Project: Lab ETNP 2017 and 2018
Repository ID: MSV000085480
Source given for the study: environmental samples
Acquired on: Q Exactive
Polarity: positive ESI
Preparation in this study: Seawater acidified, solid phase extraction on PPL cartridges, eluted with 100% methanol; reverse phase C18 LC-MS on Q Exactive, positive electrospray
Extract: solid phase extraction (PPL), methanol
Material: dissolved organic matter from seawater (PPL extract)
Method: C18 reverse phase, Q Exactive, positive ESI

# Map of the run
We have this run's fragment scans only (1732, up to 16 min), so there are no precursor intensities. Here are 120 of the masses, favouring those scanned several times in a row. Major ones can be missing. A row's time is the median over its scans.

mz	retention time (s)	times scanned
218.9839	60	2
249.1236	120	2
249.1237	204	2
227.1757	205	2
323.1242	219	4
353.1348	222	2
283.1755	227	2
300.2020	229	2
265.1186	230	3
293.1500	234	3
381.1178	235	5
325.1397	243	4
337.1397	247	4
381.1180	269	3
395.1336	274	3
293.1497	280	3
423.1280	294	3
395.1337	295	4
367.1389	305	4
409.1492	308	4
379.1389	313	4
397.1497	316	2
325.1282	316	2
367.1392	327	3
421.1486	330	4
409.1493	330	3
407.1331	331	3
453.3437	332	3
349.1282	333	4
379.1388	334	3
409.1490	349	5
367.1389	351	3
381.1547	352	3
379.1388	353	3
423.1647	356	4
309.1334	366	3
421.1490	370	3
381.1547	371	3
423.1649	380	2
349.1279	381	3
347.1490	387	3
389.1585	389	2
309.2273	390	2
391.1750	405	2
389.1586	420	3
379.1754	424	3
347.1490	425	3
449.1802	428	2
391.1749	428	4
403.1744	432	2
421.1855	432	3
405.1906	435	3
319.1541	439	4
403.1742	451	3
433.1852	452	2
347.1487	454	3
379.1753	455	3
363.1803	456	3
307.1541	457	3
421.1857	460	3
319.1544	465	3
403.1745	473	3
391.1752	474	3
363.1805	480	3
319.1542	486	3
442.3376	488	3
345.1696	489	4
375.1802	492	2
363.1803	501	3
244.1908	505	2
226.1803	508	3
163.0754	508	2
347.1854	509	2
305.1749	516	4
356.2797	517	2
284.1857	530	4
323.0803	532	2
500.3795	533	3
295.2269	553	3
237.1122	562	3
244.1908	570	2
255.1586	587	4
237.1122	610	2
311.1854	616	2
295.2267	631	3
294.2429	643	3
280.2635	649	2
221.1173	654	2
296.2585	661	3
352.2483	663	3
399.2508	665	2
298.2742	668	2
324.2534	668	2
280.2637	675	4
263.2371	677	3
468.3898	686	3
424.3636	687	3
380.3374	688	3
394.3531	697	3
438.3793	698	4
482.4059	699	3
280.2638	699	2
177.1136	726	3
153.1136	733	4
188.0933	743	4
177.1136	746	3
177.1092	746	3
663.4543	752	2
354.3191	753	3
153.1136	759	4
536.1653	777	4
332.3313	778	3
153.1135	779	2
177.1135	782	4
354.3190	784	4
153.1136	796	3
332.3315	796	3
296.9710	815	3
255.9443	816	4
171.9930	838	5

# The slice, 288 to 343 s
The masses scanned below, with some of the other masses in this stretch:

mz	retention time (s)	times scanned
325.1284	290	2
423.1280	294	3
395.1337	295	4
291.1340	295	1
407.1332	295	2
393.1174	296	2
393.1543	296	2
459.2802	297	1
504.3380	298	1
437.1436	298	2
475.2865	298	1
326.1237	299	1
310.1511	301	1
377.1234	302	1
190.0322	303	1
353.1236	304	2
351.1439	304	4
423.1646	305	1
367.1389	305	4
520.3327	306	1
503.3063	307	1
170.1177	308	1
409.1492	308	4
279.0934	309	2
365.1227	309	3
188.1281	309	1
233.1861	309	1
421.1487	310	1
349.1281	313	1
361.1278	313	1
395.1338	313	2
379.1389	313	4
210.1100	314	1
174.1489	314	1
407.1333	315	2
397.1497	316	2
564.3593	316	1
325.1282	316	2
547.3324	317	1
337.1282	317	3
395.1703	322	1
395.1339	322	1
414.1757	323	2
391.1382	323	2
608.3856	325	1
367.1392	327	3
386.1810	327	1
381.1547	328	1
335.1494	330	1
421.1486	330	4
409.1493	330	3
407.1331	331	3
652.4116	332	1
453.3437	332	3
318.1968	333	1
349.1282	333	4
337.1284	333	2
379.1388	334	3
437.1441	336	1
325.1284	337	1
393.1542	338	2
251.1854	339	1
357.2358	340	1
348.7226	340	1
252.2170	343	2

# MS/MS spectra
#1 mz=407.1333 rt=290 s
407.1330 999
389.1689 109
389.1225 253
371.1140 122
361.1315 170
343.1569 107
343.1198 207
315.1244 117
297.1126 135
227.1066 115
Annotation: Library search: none. Formula: undetermined. Precursor loses H2O to 389.1225.

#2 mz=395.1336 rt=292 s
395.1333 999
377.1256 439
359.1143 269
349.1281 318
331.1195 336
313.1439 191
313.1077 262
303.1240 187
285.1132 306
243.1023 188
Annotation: Likely formula C19H22O9 ([M+H]+, ion C19H23O9+). (p = 0.86).
Peak formulas, by exact mass:
- m/z 243.1023 C15H15O3+
- m/z 285.1132 C17H17O4+
- m/z 303.1240 C17H19O5+ (loss of C2H4O4)
- m/z 313.1077 C18H17O5+
- m/z 349.1281 C18H21O7+ (loss of CH2O2)
- m/z 395.1333 C19H23O9+ precursor

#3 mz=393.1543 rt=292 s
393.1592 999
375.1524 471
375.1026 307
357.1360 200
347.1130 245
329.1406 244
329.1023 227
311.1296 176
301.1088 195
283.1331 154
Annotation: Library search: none. Formula: undetermined. Precursor loses C2H6O to 347.1130.

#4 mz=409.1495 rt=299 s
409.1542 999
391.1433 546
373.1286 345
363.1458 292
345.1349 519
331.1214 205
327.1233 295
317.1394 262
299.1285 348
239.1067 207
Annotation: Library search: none. Formula: undetermined. Precursor loses 2 H2O to 373.1286.

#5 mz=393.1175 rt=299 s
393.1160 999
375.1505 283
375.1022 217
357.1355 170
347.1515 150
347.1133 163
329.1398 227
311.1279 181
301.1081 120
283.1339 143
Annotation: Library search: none. Formula: undetermined.

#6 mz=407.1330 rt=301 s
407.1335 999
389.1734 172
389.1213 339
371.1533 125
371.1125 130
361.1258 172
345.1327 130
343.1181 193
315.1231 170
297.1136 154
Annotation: Probably not a sample metabolite as such: calcium adduct ion, CaC18H27N2O4S+. (p = 0.73)

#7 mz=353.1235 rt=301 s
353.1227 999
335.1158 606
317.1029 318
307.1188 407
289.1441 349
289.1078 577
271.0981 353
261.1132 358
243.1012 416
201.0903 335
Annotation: Tentative composition C17H21O8+. (p = 0.60).
Peak formulas, by exact mass:
- m/z 201.0903 C13H13O2+
- m/z 243.1012 C15H15O3+
- m/z 261.1132 C15H17O4+ (loss of C2H4O4)
- m/z 289.1078 C16H17O5+ (loss of CH2O2 + H2O)
- m/z 307.1188 C16H19O6+ (loss of CH2O2)
- m/z 317.1029 C17H17O6+ (loss of 2 H2O)
- m/z 353.1227 C17H21O8+ precursor

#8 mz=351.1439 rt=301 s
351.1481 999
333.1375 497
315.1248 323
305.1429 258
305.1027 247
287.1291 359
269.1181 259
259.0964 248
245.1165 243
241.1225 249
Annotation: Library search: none. Formula: undetermined. Precursor loses C2H6O to 305.1027.

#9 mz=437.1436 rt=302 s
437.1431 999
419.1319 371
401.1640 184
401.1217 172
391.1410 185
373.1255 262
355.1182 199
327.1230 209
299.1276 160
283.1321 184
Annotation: Reads as metal adduct ion. (p = 0.80)

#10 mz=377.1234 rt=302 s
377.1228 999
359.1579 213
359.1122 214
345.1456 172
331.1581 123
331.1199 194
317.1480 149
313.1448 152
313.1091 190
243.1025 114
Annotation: The ion is C19H21O8+. May be an in-source fragment. (p = 0.95).
Peak formulas, by exact mass:
- m/z 243.1025 C15H15O3+
- m/z 359.1122 C19H19O7+ (loss of H2O)
- m/z 377.1228 C19H21O8+ precursor

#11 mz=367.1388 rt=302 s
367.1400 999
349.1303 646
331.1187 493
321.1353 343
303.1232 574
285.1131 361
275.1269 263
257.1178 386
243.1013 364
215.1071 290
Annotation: Likely formula C18H22O8 ([M+H]+, ion C18H23O8+). (p = 0.94).
Peak formulas, by exact mass:
- m/z 215.1071 C14H15O2+
- m/z 243.1013 C15H15O3+
- m/z 257.1178 C16H17O3+
- m/z 285.1131 C17H17O4+
- m/z 303.1232 C17H19O5+ (loss of CH2O2 + H2O)
- m/z 331.1187 C18H19O6+ (loss of 2 H2O)
- m/z 367.1400 C18H23O8+ precursor

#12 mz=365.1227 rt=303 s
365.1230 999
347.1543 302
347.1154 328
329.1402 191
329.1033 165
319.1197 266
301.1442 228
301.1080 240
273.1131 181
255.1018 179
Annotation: Tentative composition C18H21O8+. (p = 0.85).
Peak formulas, by exact mass:
- m/z 255.1018 C16H15O3+
- m/z 273.1131 C16H17O4+ (loss of C2H4O4)
- m/z 301.1080 C17H17O5+ (loss of CH2O2 + H2O)
- m/z 329.1033 C18H17O6+ (loss of 2 H2O)
- m/z 365.1230 C18H21O8+ precursor

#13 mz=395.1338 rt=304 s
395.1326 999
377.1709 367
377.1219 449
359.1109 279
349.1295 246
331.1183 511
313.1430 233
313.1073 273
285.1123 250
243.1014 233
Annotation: Likely formula C19H22O9 ([M+H]+, ion C19H23O9+). (p = 0.93).
Peak formulas, by exact mass:
- m/z 243.1014 C15H15O3+
- m/z 285.1123 C17H17O4+
- m/z 313.1073 C18H17O5+
- m/z 331.1183 C18H19O6+ (loss of CH2O2 + H2O)
- m/z 349.1295 C18H21O7+ (loss of CH2O2)
- m/z 395.1326 C19H23O9+ precursor

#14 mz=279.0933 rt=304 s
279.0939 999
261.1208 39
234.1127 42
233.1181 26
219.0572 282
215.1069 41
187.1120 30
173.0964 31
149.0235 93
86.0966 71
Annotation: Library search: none. Formula: undetermined.

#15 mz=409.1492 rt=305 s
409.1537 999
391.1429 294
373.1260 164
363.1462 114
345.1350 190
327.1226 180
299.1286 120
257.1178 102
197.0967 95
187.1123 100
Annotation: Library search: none. Formula: undetermined.

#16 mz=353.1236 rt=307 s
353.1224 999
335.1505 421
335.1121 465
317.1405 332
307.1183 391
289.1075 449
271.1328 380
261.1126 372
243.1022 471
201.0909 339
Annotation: Tentative composition C17H21O8+. (p = 0.60).
Peak formulas, by exact mass:
- m/z 201.0909 C13H13O2+
- m/z 243.1022 C15H15O3+
- m/z 261.1126 C15H17O4+ (loss of C2H4O4)
- m/z 289.1075 C16H17O5+ (loss of CH2O2 + H2O)
- m/z 307.1183 C16H19O6+ (loss of CH2O2)
- m/z 335.1121 C17H19O7+ (loss of H2O)
- m/z 353.1224 C17H21O8+ precursor

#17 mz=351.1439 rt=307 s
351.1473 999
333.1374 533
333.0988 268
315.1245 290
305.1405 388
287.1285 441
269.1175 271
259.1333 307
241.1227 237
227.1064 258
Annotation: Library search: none. Formula: undetermined. Precursor loses CH2O2 + H2O to 287.1285.

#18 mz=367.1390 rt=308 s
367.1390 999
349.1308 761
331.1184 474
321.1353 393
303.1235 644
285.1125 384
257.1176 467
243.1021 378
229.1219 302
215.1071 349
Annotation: Likely formula C18H22O8 ([M+H]+, ion C18H23O8+). (p = 0.87).
Peak formulas, by exact mass:
- m/z 215.1071 C14H15O2+
- m/z 229.1219 C15H17O2+
- m/z 243.1021 C15H15O3+
- m/z 257.1176 C16H17O3+
- m/z 285.1125 C17H17O4+
- m/z 303.1235 C17H19O5+ (loss of CH2O2 + H2O)
- m/z 331.1184 C18H19O6+ (loss of 2 H2O)
- m/z 367.1390 C18H23O8+ precursor

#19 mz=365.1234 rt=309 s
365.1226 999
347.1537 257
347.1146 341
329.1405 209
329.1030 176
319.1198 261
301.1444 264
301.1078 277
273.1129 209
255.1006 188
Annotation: Tentative composition C18H21O8+. (p = 0.85).
Peak formulas, by exact mass:
- m/z 273.1129 C16H17O4+ (loss of C2H4O4)
- m/z 301.1078 C17H17O5+ (loss of CH2O2 + H2O)
- m/z 329.1030 C18H17O6+ (loss of 2 H2O)
- m/z 365.1226 C18H21O8+ precursor

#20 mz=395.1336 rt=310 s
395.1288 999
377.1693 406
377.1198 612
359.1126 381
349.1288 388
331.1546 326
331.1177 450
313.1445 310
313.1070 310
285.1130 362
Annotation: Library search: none. Formula: undetermined. Precursor loses 2 H2O to 359.1126, CH2O2 to 349.1288, CH2O2 + H2O to 331.1177.

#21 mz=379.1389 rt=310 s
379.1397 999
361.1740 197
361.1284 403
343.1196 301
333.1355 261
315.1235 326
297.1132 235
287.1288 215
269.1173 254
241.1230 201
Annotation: The ion is C19H23O8+. (p = 0.98).
Peak formulas, by exact mass:
- m/z 241.1230 C16H17O2+
- m/z 269.1173 C17H17O3+
- m/z 287.1288 C17H19O4+ (loss of C2H4O4)
- m/z 297.1132 C18H17O4+
- m/z 315.1235 C18H19O5+ (loss of CH2O2 + H2O)
- m/z 361.1284 C19H21O7+ (loss of H2O)
- m/z 379.1397 C19H23O8+ precursor

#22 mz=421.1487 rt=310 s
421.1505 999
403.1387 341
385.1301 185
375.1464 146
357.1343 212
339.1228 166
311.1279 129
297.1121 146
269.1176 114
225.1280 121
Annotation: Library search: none. Formula: undetermined. Precursor loses H2O to 403.1387.

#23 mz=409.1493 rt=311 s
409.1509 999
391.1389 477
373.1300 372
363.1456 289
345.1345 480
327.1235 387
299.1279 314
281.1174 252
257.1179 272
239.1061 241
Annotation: [M+H]+ of C20H24O9; a weak lead is Eurycomanone, C=C1C(O)C2(O)OCC34C(CC5C(C)=CC(=O)C(O)C5(C)C23)OC(=O)C(O)C14O or something close to it. (p = 0.55).
Peak formulas, by exact mass:
- m/z 239.1061 C16H15O2+
- m/z 257.1179 C16H17O3+
- m/z 281.1174 C18H17O3+
- m/z 299.1279 C18H19O4+
- m/z 327.1235 C19H19O5+
- m/z 345.1345 C19H21O6+ (loss of CH2O2 + H2O)
- m/z 391.1389 C20H23O8+ (loss of H2O)
- m/z 409.1509 C20H25O9+ precursor
Candidates for C20H24O9 [M+H]+, with the chance of each:
- Eurycomanone, C=C1C(O)C2(O)OCC34C(CC5C(C)=CC(=O)C(O)C5(C)C23)OC(=O)C(O)C14O: 0.19
- CC1C(=O)OC2C(O)C34C5CC(C(C)(C)C)C36CC(=O)OC6OC4(C(=O)O5)C12O: 0.09
- CC1=CC(=O)C(O)C2(C)C1CC1OC(=O)C(O)C3(O)C(C)C4(O)C(=O)OCC13C42: 0.07
- something else: 0.65

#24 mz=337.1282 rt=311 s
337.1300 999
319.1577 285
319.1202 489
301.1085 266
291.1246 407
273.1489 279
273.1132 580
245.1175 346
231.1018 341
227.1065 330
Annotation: The ion is C17H21O7+. (p = 0.98).
Peak formulas, by exact mass:
- m/z 227.1065 C15H15O2+
- m/z 231.1018 C14H15O3+
- m/z 245.1175 C15H17O3+ (loss of C2H4O4)
- m/z 273.1132 C16H17O4+ (loss of CH2O2 + H2O)
- m/z 337.1300 C17H21O7+ precursor

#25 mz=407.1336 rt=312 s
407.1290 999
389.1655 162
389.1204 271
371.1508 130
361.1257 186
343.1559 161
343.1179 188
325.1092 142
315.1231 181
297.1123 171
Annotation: Probably not a sample metabolite as such: calcium adduct ion, CaC18H27N2O4S+. (p = 0.73)

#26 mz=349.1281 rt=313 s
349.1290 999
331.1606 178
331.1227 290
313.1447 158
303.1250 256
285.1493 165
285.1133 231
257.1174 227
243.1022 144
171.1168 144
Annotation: Likely formula C18H20O7 ([M+H]+, ion C18H21O7+). (p = 0.79).
Peak formulas, by exact mass:
- m/z 171.1168 C13H15+
- m/z 243.1022 C15H15O3+
- m/z 257.1174 C16H17O3+ (loss of C2H4O4)
- m/z 285.1133 C17H17O4+ (loss of CH2O2 + H2O)
- m/z 349.1290 C18H21O7+ precursor

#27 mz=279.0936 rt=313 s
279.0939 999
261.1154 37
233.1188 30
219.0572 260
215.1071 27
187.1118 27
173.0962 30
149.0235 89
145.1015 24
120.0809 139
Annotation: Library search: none. Formula: undetermined. By mass alone: 120.0809 C8H10N+. Possible markers: 120.0809 (phenylalanine immonium).

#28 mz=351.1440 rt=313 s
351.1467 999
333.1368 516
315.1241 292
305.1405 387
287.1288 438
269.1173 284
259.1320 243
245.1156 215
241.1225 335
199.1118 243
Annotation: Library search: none. Formula: undetermined. Precursor loses 2 H2O to 315.1241, CH2O2 + H2O to 287.1288.

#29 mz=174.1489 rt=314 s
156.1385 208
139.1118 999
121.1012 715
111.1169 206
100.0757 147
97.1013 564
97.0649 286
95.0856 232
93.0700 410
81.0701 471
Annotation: The ion is C9H20NO2+. (p = 1.00). Likely class: Fatty Acyls.
Peak formulas, by exact mass:
- m/z 81.0701 C6H9+
- m/z 93.0700 C7H9+
- m/z 95.0856 C7H11+
- m/z 97.0649 C6H9O+
- m/z 97.1013 C7H13+ (loss of C2H7NO2)
- m/z 100.0757 C5H10NO+ (loss of C4H10O)
- m/z 111.1169 C8H15+ (loss of CH5NO2)
- m/z 121.1012 C9H13+ (loss of 2 H2O + NH3)
- m/z 139.1118 C9H15O+ (loss of H2O + NH3)
- m/z 156.1385 C9H18NO+ (loss of H2O)

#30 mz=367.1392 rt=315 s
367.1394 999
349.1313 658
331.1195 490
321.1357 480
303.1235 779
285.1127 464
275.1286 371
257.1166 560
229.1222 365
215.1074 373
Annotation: The ion is C18H23O8+. May be an in-source fragment. (p = 0.99).
Peak formulas, by exact mass:
- m/z 215.1074 C14H15O2+
- m/z 229.1222 C15H17O2+
- m/z 257.1166 C16H17O3+
- m/z 275.1286 C16H19O4+ (loss of C2H4O4)
- m/z 285.1127 C17H17O4+
- m/z 303.1235 C17H19O5+ (loss of CH2O2 + H2O)
- m/z 367.1394 C18H23O8+ precursor

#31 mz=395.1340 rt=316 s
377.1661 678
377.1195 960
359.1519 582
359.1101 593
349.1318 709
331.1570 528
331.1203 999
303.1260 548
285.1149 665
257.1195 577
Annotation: The ion is C19H23O9+. This scan alone may not settle the call.

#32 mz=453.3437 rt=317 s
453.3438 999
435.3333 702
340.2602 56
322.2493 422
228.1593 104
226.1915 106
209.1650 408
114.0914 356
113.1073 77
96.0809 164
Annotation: The ion is C24H45N4O4+. (p = 0.99). Likely class: Lactams.
Peak formulas, by exact mass:
- m/z 96.0809 C6H10N+
- m/z 113.1073 C6H13N2+
- m/z 114.0914 C6H12NO+
- m/z 209.1650 C12H21N2O+
- m/z 226.1915 C12H24N3O+
- m/z 228.1593 C12H22NO3+
- m/z 322.2493 C18H32N3O2+
- m/z 340.2602 C18H34N3O3+
- m/z 435.3333 C24H43N4O3+ (loss of H2O)
- m/z 453.3438 C24H45N4O4+ precursor

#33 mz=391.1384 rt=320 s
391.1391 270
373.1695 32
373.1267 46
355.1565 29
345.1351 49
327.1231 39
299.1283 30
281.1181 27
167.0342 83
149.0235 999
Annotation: The ion is best explained as C20H23O8+.
Peak formulas, by exact mass:
- m/z 149.0235 C8H5O3+
- m/z 167.0342 C8H7O4+
- m/z 391.1391 C20H23O8+ precursor

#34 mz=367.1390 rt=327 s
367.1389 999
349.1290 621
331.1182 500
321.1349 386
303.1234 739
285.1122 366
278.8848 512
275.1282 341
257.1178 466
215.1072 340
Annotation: Likely formula C18H22O8 ([M+H]+, ion C18H23O8+). (p = 0.90).
Peak formulas, by exact mass:
- m/z 215.1072 C14H15O2+
- m/z 257.1178 C16H17O3+
- m/z 275.1282 C16H19O4+ (loss of C2H4O4)
- m/z 285.1122 C17H17O4+
- m/z 303.1234 C17H19O5+ (loss of CH2O2 + H2O)
- m/z 331.1182 C18H19O6+ (loss of 2 H2O)
- m/z 349.1290 C18H21O7+ (loss of H2O)
- m/z 367.1389 C18H23O8+ precursor

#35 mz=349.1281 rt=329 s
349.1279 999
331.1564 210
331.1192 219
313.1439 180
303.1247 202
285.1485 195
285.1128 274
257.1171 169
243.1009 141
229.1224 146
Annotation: The ion is C18H21O7+. (p = 0.96).
Peak formulas, by exact mass:
- m/z 229.1224 C15H17O2+
- m/z 243.1009 C15H15O3+
- m/z 257.1171 C16H17O3+ (loss of C2H4O4)
- m/z 285.1128 C17H17O4+ (loss of CH2O2 + H2O)
- m/z 349.1279 C18H21O7+ precursor

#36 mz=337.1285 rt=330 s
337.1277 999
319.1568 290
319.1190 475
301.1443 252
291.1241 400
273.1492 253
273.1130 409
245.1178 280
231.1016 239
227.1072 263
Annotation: The ion is C17H21O7+. (p = 0.99).
Peak formulas, by exact mass:
- m/z 227.1072 C15H15O2+
- m/z 231.1016 C14H15O3+
- m/z 245.1178 C15H17O3+ (loss of C2H4O4)
- m/z 273.1130 C16H17O4+ (loss of CH2O2 + H2O)
- m/z 319.1190 C17H19O6+ (loss of H2O)
- m/z 337.1277 C17H21O7+ precursor

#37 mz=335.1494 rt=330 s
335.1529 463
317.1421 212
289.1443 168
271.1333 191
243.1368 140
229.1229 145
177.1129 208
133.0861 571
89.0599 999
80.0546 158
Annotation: Likely formula C18H22O6 ([M+H]+, ion C18H23O6+). (p = 0.90).
Peak formulas, by exact mass:
- m/z 89.0599 C4H9O2+
- m/z 133.0861 C6H13O3+
- m/z 177.1129 C8H17O4+
- m/z 229.1229 C15H17O2+
- m/z 271.1333 C17H19O3+ (loss of CH2O2 + H2O)
- m/z 289.1443 C17H21O4+ (loss of CH2O2)
- m/z 335.1529 C18H23O6+ precursor

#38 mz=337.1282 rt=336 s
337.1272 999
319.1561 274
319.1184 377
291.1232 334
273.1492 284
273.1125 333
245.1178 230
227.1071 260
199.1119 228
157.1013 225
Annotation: The ion is C17H21O7+. (p = 0.98).
Peak formulas, by exact mass:
- m/z 157.1013 C12H13+
- m/z 199.1119 C14H15O+
- m/z 227.1071 C15H15O2+
- m/z 245.1178 C15H17O3+ (loss of C2H4O4)
- m/z 273.1125 C16H17O4+ (loss of CH2O2 + H2O)
- m/z 291.1232 C16H19O5+ (loss of CH2O2)
- m/z 319.1184 C17H19O6+ (loss of H2O)
- m/z 337.1272 C17H21O7+ precursor

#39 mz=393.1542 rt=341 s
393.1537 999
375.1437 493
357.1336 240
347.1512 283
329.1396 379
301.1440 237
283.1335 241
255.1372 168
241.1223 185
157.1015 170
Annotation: Likely formula C20H24O8 ([M+H]+, ion C20H25O8+). (p = 0.91).
Peak formulas, by exact mass:
- m/z 157.1015 C12H13+
- m/z 241.1223 C16H17O2+
- m/z 283.1335 C18H19O3+
- m/z 301.1440 C18H21O4+ (loss of C2H4O4)
- m/z 329.1396 C19H21O5+ (loss of CH2O2 + H2O)
- m/z 357.1336 C20H21O6+ (loss of 2 H2O)
- m/z 375.1437 C20H23O7+ (loss of H2O)
- m/z 393.1537 C20H25O8+ precursor

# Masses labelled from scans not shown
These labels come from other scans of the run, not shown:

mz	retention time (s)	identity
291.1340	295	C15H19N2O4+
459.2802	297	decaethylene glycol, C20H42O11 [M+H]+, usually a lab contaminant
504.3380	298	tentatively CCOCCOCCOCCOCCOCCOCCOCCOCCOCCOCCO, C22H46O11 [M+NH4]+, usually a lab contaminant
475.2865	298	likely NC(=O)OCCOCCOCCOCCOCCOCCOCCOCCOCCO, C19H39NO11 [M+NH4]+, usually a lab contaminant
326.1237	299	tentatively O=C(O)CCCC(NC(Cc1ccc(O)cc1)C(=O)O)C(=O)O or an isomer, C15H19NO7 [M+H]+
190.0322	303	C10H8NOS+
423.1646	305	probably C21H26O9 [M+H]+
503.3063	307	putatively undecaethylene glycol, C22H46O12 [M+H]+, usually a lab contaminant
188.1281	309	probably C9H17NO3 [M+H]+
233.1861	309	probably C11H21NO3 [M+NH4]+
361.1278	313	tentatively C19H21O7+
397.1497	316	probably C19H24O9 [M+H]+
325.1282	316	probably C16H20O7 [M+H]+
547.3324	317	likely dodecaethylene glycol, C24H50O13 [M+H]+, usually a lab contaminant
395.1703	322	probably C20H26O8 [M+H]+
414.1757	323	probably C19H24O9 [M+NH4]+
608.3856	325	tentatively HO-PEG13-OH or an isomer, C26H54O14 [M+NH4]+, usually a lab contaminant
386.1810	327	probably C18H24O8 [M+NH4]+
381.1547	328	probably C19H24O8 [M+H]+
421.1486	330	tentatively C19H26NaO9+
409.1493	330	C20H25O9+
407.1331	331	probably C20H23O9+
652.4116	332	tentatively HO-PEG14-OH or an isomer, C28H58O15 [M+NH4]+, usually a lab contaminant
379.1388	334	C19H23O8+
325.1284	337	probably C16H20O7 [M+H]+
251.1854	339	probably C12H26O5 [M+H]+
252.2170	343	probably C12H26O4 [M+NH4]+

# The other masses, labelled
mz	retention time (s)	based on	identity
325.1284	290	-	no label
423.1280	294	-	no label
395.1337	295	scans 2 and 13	probably C19H22O9 [M+H]+
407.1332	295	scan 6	probably a calcium adduct ion
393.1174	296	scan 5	no label
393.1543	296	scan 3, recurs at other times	no label (perhaps background, or a peak's tail)
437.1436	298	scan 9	probably a metal adduct ion
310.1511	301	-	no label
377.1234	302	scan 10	probably C19H21O8+
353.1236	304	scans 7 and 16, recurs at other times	tentatively C17H21O8+ (perhaps background, or a peak's tail)
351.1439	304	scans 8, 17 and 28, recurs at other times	no label (perhaps background, or a peak's tail)
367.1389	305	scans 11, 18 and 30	probably C18H22O8 [M+H]+
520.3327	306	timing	probably [M+NH4]+ of the molecule that gives 503.3063 (putatively undecaethylene glycol), usually a lab contaminant
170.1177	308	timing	probably [M+H-H2O]+ of the molecule that gives 188.1281 (C9H17NO3)
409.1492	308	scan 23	tentatively Eurycomanone or an isomer, C20H24O9 [M+H]+
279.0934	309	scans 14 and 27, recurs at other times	no label (perhaps background, or a peak's tail)
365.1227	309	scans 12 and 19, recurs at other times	tentatively C18H21O8+ (perhaps background, or a peak's tail)
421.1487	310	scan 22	no label
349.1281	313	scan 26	probably C18H20O7 [M+H]+
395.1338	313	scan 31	probably C19H23O9+
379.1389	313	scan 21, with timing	probably [M+H-H2O]+ of the molecule that gives 397.1497 (C19H24O9)
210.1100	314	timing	probably [M+Na]+ of the molecule that gives 188.1281 (C9H17NO3)
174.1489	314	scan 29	C9H20NO2+
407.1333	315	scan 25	probably a calcium adduct ion
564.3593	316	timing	probably [M+NH4]+ of the molecule that gives 547.3324 (likely dodecaethylene glycol), usually a lab contaminant
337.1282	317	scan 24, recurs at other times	C17H21O7+ (perhaps background, or a peak's tail)
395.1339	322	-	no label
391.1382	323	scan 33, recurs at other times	C20H23O8+ (perhaps background, or a peak's tail)
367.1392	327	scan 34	probably C18H22O8 [M+H]+
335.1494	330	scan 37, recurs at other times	probably C18H22O6 [M+H]+ (perhaps background, or a peak's tail)
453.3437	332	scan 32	C24H45N4O4+
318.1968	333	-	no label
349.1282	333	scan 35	C18H21O7+
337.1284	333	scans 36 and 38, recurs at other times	C17H21O7+ (perhaps background, or a peak's tail)
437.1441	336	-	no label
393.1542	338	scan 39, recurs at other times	probably C20H24O8 [M+H]+ (perhaps background, or a peak's tail)
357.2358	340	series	likely an ethoxylated polymer, in a series 44.026 Da apart in neutral mass
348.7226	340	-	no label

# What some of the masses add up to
- At 307 s, 2 masses probably come from one molecule, putatively undecaethylene glycol (C22H46O12), usually a lab contaminant: 503.3063 [M+H]+ and 520.3327 [M+NH4]+.
- At 309 s, 3 masses probably come from one molecule, C9H17NO3: 188.1281 [M+H]+, 210.1100 [M+Na]+ and 170.1177 [M+H-H2O]+.
- At 316 s, 2 masses probably come from one molecule, C19H24O9: 397.1497 [M+H]+ and 379.1389 [M+H-H2O]+.
- At 317 s, 2 masses probably come from one molecule, likely dodecaethylene glycol (C24H50O13), usually a lab contaminant: 547.3324 [M+H]+ and 564.3593 [M+NH4]+.